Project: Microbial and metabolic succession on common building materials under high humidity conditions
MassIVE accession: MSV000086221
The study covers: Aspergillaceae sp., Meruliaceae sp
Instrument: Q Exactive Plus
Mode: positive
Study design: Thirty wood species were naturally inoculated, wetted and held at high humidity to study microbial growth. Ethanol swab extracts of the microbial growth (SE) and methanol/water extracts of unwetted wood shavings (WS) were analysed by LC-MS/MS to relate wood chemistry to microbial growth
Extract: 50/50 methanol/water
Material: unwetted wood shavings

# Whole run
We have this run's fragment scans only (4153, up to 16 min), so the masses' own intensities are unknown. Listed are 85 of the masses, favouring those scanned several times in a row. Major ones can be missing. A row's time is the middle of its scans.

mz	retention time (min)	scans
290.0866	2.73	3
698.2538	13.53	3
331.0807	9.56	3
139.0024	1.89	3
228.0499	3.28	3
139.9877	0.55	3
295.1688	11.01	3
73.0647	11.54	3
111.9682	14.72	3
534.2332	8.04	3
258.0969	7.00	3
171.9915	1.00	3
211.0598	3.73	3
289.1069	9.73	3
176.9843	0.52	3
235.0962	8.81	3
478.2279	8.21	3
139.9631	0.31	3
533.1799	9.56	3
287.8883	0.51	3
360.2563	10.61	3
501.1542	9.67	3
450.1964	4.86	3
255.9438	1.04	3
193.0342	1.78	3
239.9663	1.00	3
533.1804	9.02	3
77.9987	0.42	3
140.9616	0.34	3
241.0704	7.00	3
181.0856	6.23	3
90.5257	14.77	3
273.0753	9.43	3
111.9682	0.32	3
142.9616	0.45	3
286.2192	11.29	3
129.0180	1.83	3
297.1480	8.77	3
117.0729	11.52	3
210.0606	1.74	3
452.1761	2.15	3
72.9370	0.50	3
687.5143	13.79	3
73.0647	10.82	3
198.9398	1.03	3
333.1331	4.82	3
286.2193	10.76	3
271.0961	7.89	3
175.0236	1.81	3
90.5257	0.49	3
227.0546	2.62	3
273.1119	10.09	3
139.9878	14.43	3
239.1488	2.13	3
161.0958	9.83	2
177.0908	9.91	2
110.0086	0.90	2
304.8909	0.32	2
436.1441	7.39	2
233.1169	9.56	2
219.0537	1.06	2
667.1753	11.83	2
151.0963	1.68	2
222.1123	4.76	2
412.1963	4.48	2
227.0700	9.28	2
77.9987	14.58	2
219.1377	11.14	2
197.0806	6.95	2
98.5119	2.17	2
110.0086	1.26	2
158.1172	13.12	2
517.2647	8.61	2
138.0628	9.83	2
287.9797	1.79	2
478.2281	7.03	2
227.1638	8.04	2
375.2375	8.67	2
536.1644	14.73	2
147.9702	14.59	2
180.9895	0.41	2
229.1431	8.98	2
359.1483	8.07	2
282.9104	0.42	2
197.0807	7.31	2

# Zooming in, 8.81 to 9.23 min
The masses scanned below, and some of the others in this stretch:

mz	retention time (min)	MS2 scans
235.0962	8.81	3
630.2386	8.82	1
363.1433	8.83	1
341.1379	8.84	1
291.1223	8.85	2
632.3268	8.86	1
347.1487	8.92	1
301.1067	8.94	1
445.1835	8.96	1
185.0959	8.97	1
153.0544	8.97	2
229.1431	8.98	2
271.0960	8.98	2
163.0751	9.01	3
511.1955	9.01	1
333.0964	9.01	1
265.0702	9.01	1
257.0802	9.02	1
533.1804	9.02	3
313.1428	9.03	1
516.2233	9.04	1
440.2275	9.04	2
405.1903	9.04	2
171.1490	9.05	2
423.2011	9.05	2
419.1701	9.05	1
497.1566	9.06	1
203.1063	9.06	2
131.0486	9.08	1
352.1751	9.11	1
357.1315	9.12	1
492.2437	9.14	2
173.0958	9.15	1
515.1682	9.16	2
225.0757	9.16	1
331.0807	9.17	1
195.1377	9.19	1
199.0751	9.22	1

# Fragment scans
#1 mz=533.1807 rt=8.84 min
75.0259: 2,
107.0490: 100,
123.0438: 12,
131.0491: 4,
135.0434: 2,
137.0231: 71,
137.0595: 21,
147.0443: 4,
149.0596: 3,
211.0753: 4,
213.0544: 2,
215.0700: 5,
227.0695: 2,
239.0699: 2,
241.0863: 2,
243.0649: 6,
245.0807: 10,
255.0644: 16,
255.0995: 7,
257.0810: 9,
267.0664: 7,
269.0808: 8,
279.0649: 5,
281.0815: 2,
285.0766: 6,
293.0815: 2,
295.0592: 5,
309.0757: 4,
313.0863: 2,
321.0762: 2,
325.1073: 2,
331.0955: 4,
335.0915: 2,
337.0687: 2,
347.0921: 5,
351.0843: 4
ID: Ion C30H29O9+, likely [M+H]+ of C30H28O9; structure open. Confidence 0.97.
Assigned peaks: 351.0843 C20H15O6+ loss of C10H14O3; 347.0921 C21H15O5+ loss of C9H14O4; 331.0955 C21H15O4+; 309.0757 C18H13O5+; 295.0592 C17H11O5+; 285.0766 C16H13O5+; 279.0649 C17H11O4+; 269.0808 C16H13O4+; 257.0810 C15H13O4+; 255.0644 C15H11O4+; 245.0807 C14H13O4+; 243.0649 C14H11O4+; 215.0700 C13H11O3+; 147.0443 C9H7O2+; 137.0595 C8H9O2+; 137.0231 C7H5O3+; 131.0491 C9H7O+; 123.0438 C7H7O2+; 107.0490 C7H7O+

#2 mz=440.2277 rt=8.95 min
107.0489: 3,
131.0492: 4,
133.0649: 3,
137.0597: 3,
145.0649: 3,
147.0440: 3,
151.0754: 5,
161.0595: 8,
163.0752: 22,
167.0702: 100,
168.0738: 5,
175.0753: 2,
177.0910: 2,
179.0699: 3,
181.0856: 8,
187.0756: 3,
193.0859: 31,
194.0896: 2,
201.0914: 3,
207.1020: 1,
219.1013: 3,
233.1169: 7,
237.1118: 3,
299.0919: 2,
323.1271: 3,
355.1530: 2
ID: [M+NH4]+ of C22H30O8; best candidate, uncertain: 5,5'-Dimethoxysecoisolariciresinol, COc1cc(CC(CO)C(CO)Cc2cc(OC)c(O)c(OC)c2)cc(OC)c1O. Confidence 0.53.
Assigned peaks: 233.1169 C14H17O3+; 193.0859 C11H13O3+; 181.0856 C10H13O3+; 167.0702 C9H11O3+; 163.0752 C10H11O2+; 161.0595 C10H9O2+; 151.0754 C9H11O2+; 131.0492 C9H7O+
Chance of each structure for C22H30O8 [M+NH4]+: 0.53 5,5'-Dimethoxysecoisolariciresinol, COc1cc(CC(CO)C(CO)Cc2cc(OC)c(O)c(OC)c2)cc(OC)c1O; 0.47 other

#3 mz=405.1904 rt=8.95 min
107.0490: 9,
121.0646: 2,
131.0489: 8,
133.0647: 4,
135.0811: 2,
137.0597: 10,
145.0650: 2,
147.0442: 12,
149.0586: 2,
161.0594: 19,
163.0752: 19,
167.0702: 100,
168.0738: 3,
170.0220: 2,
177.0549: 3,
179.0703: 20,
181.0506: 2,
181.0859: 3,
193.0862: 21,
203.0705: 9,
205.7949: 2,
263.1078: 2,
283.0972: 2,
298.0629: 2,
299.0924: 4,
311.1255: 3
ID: Elutes with scan 2, and the two masses fit one molecule, C22H30O8, as [M+NH4]+ there and [M+H-H2O]+ here. The ion is then C22H29O7+.
Assigned peaks: 203.0705 C12H11O3+; 193.0862 C11H13O3+; 179.0703 C10H11O3+; 167.0702 C9H11O3+; 163.0752 C10H11O2+; 161.0594 C10H9O2+; 147.0442 C9H7O2+; 137.0597 C8H9O2+; 133.0647 C9H9O+; 131.0489 C9H7O+; 107.0490 C7H7O+

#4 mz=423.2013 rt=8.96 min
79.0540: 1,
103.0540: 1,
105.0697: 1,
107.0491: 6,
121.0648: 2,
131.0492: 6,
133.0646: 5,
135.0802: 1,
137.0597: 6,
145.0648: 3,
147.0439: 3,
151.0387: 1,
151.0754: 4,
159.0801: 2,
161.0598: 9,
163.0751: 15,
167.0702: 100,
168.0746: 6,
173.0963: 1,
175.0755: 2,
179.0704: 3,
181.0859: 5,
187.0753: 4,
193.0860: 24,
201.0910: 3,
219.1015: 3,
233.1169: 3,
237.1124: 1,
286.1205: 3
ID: Appears at about the same time as scan 2, and the two masses fit one molecule, C22H30O8, as [M+NH4]+ there and [M+H]+ here. [M+H]+ of C22H30O8; best candidate, uncertain: 5,5'-Dimethoxysecoisolariciresinol, COc1cc(CC(CO)C(CO)Cc2cc(OC)c(O)c(OC)c2)cc(OC)c1O. Confidence 0.56.
Assigned peaks: 193.0860 C11H13O3+; 181.0859 C10H13O3+; 167.0702 C9H11O3+; 163.0751 C10H11O2+; 161.0598 C10H9O2+; 137.0597 C8H9O2+; 133.0646 C9H9O+; 131.0492 C9H7O+; 107.0491 C7H7O+
Chance of each structure for C22H30O8 [M+H]+: 0.56 5,5'-Dimethoxysecoisolariciresinol, COc1cc(CC(CO)C(CO)Cc2cc(OC)c(O)c(OC)c2)cc(OC)c1O; 0.04 COc1cc(CC(O)C(O)CC(O)CCc2cc(OC)c(O)c(OC)c2)ccc1O; 0.40 other

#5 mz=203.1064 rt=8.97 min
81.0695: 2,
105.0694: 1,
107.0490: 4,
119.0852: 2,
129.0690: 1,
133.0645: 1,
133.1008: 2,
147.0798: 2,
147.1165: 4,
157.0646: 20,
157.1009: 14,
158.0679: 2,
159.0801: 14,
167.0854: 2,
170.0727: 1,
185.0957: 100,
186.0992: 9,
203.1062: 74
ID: The ion is C13H15O2+. Confidence 1.00.
Assigned peaks: 203.1062 precursor; 185.0957 C13H13O+ loss of H2O; 159.0801 C11H11O+ loss of C2H4O; 157.1009 C12H13+ loss of CH2O2; 157.0646 C11H9O+ loss of C2H6O; 107.0490 C7H7O+ loss of C6H8O

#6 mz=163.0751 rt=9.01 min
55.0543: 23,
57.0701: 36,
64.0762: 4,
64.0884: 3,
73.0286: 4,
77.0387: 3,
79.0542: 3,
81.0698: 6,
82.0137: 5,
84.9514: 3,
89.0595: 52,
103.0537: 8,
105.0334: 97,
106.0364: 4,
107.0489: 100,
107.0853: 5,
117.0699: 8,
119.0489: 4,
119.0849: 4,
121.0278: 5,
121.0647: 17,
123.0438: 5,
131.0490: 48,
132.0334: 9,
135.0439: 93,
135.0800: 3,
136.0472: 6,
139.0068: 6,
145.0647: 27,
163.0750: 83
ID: The ion is C10H11O2+. Confidence 1.00.
Assigned peaks: 163.0750 precursor; 145.0647 C10H9O+ loss of H2O; 135.0439 C8H7O2+ loss of C2H4; 131.0490 C9H7O+ loss of CH4O; 123.0438 C7H7O2+ loss of C3H4; 121.0647 C8H9O+ loss of C2H2O; 121.0278 C7H5O2+ loss of C3H6; 119.0849 C9H11+ loss of CO2; 117.0699 C9H9+ loss of CH2O2; 107.0853 C8H11+ loss of C2O2; 107.0489 C7H7O+ loss of C3H4O; 105.0334 C7H5O+ loss of C3H6O; 103.0537 C8H7+ loss of C2H4O2; 81.0698 C6H9+ loss of C4H2O2; 73.0286 C3H5O2+ loss of C7H6; 55.0543 C4H7+ loss of C6H4O2

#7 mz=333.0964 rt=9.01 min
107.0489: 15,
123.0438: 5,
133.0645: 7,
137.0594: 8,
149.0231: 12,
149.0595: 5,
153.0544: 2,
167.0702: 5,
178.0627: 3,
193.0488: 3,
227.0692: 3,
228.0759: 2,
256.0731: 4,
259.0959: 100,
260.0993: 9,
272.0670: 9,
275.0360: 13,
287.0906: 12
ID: Ion C17H17O7+, likely [M+H]+ of C17H16O7; structure open. Confidence 0.99.
Assigned peaks: 287.0906 C16H15O5+ loss of CH2O2; 259.0959 C15H15O4+ loss of C2H2O3; 167.0702 C9H11O3+ loss of C8H6O4; 149.0595 C9H9O2+ loss of C8H8O5; 149.0231 C8H5O3+ loss of C9H12O4; 137.0594 C8H9O2+ loss of C9H8O5; 133.0645 C9H9O+; 123.0438 C7H7O2+; 107.0489 C7H7O+

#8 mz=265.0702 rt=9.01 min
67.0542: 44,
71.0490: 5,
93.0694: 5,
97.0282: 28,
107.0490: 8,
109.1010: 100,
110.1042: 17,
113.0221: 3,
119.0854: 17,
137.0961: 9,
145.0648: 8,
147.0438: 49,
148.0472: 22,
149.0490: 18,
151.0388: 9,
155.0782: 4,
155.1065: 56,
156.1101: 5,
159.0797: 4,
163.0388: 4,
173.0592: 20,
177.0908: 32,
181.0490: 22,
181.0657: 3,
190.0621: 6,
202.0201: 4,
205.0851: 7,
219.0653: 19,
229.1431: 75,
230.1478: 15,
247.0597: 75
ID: The ion is C13H13O6+. Confidence 0.93.
Assigned peaks: 247.0597 C13H11O5+ loss of H2O; 219.0653 C12H11O4+ loss of CH2O2; 181.0490 C9H9O4+ loss of C4H4O2; 177.0908 C11H13O2+ loss of C2O4; 173.0592 C11H9O2+ loss of C2H4O4; 163.0388 C9H7O3+ loss of C4H6O3; 159.0797 C11H11O+ loss of C2H2O5; 151.0388 C8H7O3+ loss of C5H6O3; 147.0438 C9H7O2+ loss of C4H6O4; 145.0648 C10H9O+ loss of C3H4O5; 119.0854 C9H11+ loss of C4H2O6; 107.0490 C7H7O+ loss of C6H6O5; 97.0282 C5H5O2+ loss of C8H8O4; 93.0694 C7H9+ loss of C6H4O6; 71.0490 C4H7O+ loss of C9H6O5; 67.0542 C5H7+ loss of C8H6O6

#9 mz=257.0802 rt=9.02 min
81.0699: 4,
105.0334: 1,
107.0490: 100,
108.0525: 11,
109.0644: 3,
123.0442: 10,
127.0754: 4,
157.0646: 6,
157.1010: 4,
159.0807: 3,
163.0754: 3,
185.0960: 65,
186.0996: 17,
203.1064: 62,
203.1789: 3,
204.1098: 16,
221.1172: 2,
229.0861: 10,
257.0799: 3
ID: Best ion formula, uncertain: C15H13O4+. Confidence 0.79.
Assigned peaks: 257.0799 precursor; 229.0861 C14H13O3+ loss of CO; 185.0960 C13H13O+ loss of C2O3; 157.1010 C12H13+ loss of C3O4; 157.0646 C11H9O+ loss of C4H4O3; 123.0442 C7H7O2+ loss of C8H6O2; 107.0490 C7H7O+ loss of C8H6O3

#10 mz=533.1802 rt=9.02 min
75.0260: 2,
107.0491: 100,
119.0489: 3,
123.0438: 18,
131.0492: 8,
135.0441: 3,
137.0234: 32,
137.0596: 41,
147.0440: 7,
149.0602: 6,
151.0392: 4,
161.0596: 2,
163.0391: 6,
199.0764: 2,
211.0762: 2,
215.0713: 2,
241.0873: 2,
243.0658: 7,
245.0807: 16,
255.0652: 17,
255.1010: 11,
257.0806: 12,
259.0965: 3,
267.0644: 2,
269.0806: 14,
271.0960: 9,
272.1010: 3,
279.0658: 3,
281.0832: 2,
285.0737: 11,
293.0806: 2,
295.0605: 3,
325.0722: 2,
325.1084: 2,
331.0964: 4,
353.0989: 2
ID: Ion C30H29O9+, likely [M+H]+ of C30H28O9; structure open. Confidence 0.97.
Assigned peaks: 271.0960 C16H15O4+; 269.0806 C16H13O4+; 257.0806 C15H13O4+; 255.1010 C16H15O3+; 255.0652 C15H11O4+; 245.0807 C14H13O4+; 243.0658 C14H11O4+; 163.0391 C9H7O3+; 149.0602 C9H9O2+; 147.0440 C9H7O2+; 137.0596 C8H9O2+; 137.0234 C7H5O3+; 131.0492 C9H7O+; 123.0438 C7H7O2+; 107.0491 C7H7O+

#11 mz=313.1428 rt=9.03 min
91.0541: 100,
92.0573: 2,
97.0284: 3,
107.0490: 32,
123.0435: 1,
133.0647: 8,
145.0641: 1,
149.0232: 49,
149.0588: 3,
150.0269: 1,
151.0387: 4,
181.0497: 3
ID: The ion is C19H21O4+. Confidence 1.00.
Assigned peaks: 149.0232 C8H5O3+ loss of C11H16O; 133.0647 C9H9O+ loss of C10H12O3; 107.0490 C7H7O+; 91.0541 C7H7+

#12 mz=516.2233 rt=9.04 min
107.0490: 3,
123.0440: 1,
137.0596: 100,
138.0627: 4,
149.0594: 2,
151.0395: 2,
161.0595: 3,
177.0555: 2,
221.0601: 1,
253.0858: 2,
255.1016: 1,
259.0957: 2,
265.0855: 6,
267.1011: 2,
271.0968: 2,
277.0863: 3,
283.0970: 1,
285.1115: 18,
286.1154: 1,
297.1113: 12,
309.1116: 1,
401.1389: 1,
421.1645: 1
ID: Ion C27H34NO9+, likely [M+NH4]+ of C27H30O9; structure open. Confidence 0.94.
Assigned peaks: 297.1113 C18H17O4+; 285.1115 C17H17O4+; 265.0855 C17H13O3+; 137.0596 C8H9O2+
Chance of each structure for C27H30O9 [M+NH4]+: 0.45 COc1cc(C(CO)C(O)c2cc(OC)c3c(c2)C(CO)C(c2ccc(O)c(OC)c2)O3)ccc1O; 0.55 other

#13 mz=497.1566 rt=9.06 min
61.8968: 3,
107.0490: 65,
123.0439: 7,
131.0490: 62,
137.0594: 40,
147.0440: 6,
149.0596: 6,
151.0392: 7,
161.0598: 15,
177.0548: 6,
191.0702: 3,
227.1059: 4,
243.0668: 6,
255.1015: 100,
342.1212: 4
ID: Best ion formula, uncertain: C30H25O7+. Another ion of the same compound would help confirm this. Confidence 0.60.
Assigned peaks: 255.1015 C16H15O3+; 227.1059 C15H15O2+; 177.0548 C10H9O3+; 161.0598 C10H9O2+; 151.0392 C8H7O3+; 149.0596 C9H9O2+; 147.0440 C9H7O2+; 137.0594 C8H9O2+; 131.0490 C9H7O+; 123.0439 C7H7O2+; 107.0490 C7H7O+

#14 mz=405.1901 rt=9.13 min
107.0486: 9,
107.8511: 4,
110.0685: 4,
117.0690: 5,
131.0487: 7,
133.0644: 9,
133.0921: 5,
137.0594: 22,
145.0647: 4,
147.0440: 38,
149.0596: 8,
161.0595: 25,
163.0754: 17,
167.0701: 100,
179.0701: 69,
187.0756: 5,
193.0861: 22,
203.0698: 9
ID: Comes out with scan 2, and the two masses fit one molecule, C22H30O8, as [M+NH4]+ there and [M+H-H2O]+ here. That would make the ion C22H29O7+.
Assigned peaks: 203.0698 C12H11O3+; 193.0861 C11H13O3+; 187.0756 C12H11O2+; 179.0701 C10H11O3+; 167.0701 C9H11O3+; 163.0754 C10H11O2+; 161.0595 C10H9O2+; 149.0596 C9H9O2+; 147.0440 C9H7O2+; 145.0647 C10H9O+; 137.0594 C8H9O2+; 133.0644 C9H9O+; 131.0487 C9H7O+; 117.0690 C9H9+; 107.0486 C7H7O+
Chance of each structure for C22H28O7 [M+H]+: 0.05 COCC=Cc1ccc(OC(CO)C(OC)c2ccc(O)c(OC)c2)c(OC)c1; 0.05 C=CCc1cc(OC)c(OC(C)C(O)c2cc(OC)c(O)c(OC)c2)c(OC)c1; 0.04 COCC=Cc1ccc(OC(COC)C(O)c2ccc(O)c(OC)c2)c(OC)c1; 0.86 other

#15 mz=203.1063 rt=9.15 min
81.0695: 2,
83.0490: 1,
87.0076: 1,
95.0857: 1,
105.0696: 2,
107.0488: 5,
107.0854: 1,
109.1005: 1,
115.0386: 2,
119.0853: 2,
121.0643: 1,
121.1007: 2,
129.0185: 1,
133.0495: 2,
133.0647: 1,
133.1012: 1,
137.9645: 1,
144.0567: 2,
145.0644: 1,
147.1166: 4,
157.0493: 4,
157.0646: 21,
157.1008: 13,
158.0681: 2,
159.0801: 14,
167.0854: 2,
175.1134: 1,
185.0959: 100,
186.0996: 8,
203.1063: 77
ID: The ion is C13H15O2+. Confidence 0.99.
Assigned peaks: 203.1063 precursor; 185.0959 C13H13O+ loss of H2O; 159.0801 C11H11O+ loss of C2H4O; 157.1008 C12H13+ loss of CH2O2; 157.0646 C11H9O+ loss of C2H6O; 147.1166 C11H15+ loss of C2O2; 107.0488 C7H7O+ loss of C6H8O

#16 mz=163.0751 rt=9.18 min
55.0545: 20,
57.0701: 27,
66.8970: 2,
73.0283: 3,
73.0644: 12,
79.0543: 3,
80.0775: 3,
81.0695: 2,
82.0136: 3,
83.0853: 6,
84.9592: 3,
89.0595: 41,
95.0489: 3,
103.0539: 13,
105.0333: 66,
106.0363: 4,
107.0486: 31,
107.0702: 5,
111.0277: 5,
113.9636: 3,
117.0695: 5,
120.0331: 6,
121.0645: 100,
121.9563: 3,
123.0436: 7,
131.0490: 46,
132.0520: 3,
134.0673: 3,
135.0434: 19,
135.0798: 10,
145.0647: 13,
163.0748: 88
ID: The ion is C10H11O2+. Confidence 1.00.
Assigned peaks: 163.0748 precursor; 145.0647 C10H9O+ loss of H2O; 135.0798 C9H11O+ loss of CO; 135.0434 C8H7O2+ loss of C2H4; 131.0490 C9H7O+ loss of CH4O; 123.0436 C7H7O2+ loss of C3H4; 121.0645 C8H9O+ loss of C2H2O; 117.0695 C9H9+ loss of CH2O2; 107.0486 C7H7O+ loss of C3H4O; 105.0333 C7H5O+ loss of C3H6O; 103.0539 C8H7+ loss of C2H4O2; 55.0545 C4H7+ loss of C6H4O2

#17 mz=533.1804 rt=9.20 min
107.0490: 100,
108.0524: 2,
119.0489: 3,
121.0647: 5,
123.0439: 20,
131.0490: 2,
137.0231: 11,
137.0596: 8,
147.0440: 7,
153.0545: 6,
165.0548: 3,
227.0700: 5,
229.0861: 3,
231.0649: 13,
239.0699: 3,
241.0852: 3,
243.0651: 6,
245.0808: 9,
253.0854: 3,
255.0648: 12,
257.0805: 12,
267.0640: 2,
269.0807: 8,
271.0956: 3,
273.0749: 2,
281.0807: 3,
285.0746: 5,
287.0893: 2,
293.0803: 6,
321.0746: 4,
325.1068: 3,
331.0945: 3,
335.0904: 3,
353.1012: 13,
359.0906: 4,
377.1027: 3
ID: Ion C30H29O9+, likely [M+H]+ of C30H28O9; structure open. Confidence 0.97.
Assigned peaks: 359.0906 C22H15O5+ loss of C8H14O4; 353.1012 C20H17O6+ loss of C10H12O3; 321.0746 C19H13O5+; 293.0803 C18H13O4+; 285.0746 C16H13O5+; 269.0807 C16H13O4+; 257.0805 C15H13O4+; 255.0648 C15H11O4+; 245.0808 C14H13O4+; 243.0651 C14H11O4+; 231.0649 C13H11O4+; 227.0700 C14H11O3+; 153.0545 C8H9O3+; 147.0440 C9H7O2+; 137.0596 C8H9O2+; 137.0231 C7H5O3+; 123.0439 C7H7O2+; 121.0647 C8H9O+; 107.0490 C7H7O+

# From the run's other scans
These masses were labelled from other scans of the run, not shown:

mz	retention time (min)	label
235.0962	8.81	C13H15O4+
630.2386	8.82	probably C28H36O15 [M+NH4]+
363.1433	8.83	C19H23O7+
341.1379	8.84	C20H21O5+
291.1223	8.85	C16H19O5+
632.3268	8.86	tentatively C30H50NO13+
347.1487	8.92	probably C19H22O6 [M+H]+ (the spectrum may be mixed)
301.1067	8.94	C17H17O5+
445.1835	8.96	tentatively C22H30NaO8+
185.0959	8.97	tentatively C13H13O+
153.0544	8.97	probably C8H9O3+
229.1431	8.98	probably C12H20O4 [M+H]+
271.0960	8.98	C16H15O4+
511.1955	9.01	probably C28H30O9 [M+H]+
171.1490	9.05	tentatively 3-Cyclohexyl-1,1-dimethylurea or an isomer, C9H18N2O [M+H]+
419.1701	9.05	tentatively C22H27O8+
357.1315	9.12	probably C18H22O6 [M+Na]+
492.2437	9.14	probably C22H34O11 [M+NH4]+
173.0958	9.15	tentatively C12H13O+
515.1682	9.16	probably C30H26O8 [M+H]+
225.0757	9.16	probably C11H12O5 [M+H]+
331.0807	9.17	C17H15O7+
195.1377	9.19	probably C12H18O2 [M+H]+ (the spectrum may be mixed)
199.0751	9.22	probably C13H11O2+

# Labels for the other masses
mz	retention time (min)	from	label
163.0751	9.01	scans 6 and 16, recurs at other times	C10H11O2+ (perhaps background, or a peak's tail)
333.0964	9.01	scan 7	probably C17H16O7 [M+H]+
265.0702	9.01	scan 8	C13H13O6+
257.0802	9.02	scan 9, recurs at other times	tentatively C15H13O4+ (perhaps background, or a peak's tail)
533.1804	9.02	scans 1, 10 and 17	probably C30H28O9 [M+H]+
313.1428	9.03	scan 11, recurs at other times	C19H21O4+ (perhaps background, or a peak's tail)
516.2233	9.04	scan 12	probably C27H30O9 [M+NH4]+
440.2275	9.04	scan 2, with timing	probably [M+NH4]+ of the molecule that gives 423.2011 (tentatively 5,5'-Dimethoxysecoisolariciresinol)
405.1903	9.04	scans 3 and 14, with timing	probably [M+H-H2O]+ of the molecule that gives 423.2011 (tentatively 5,5'-Dimethoxysecoisolariciresinol)
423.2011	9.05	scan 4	tentatively 5,5'-Dimethoxysecoisolariciresinol, C22H30O8 [M+H]+
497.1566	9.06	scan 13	tentatively C30H25O7+
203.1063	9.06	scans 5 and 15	C13H15O2+
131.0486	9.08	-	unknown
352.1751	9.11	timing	probably [M+NH4]+ of the molecule that gives 357.1315 (C18H22O6)

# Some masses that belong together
- At 9.05 min, 3 masses probably come from one molecule, tentatively 5,5'-Dimethoxysecoisolariciresinol (C22H30O8): 423.2011 [M+H]+, 440.2275 [M+NH4]+ and 405.1903 [M+H-H2O]+.
- At 9.12 min, 2 masses probably come from one molecule, C18H22O6: 357.1315 [M+Na]+ and 352.1751 [M+NH4]+.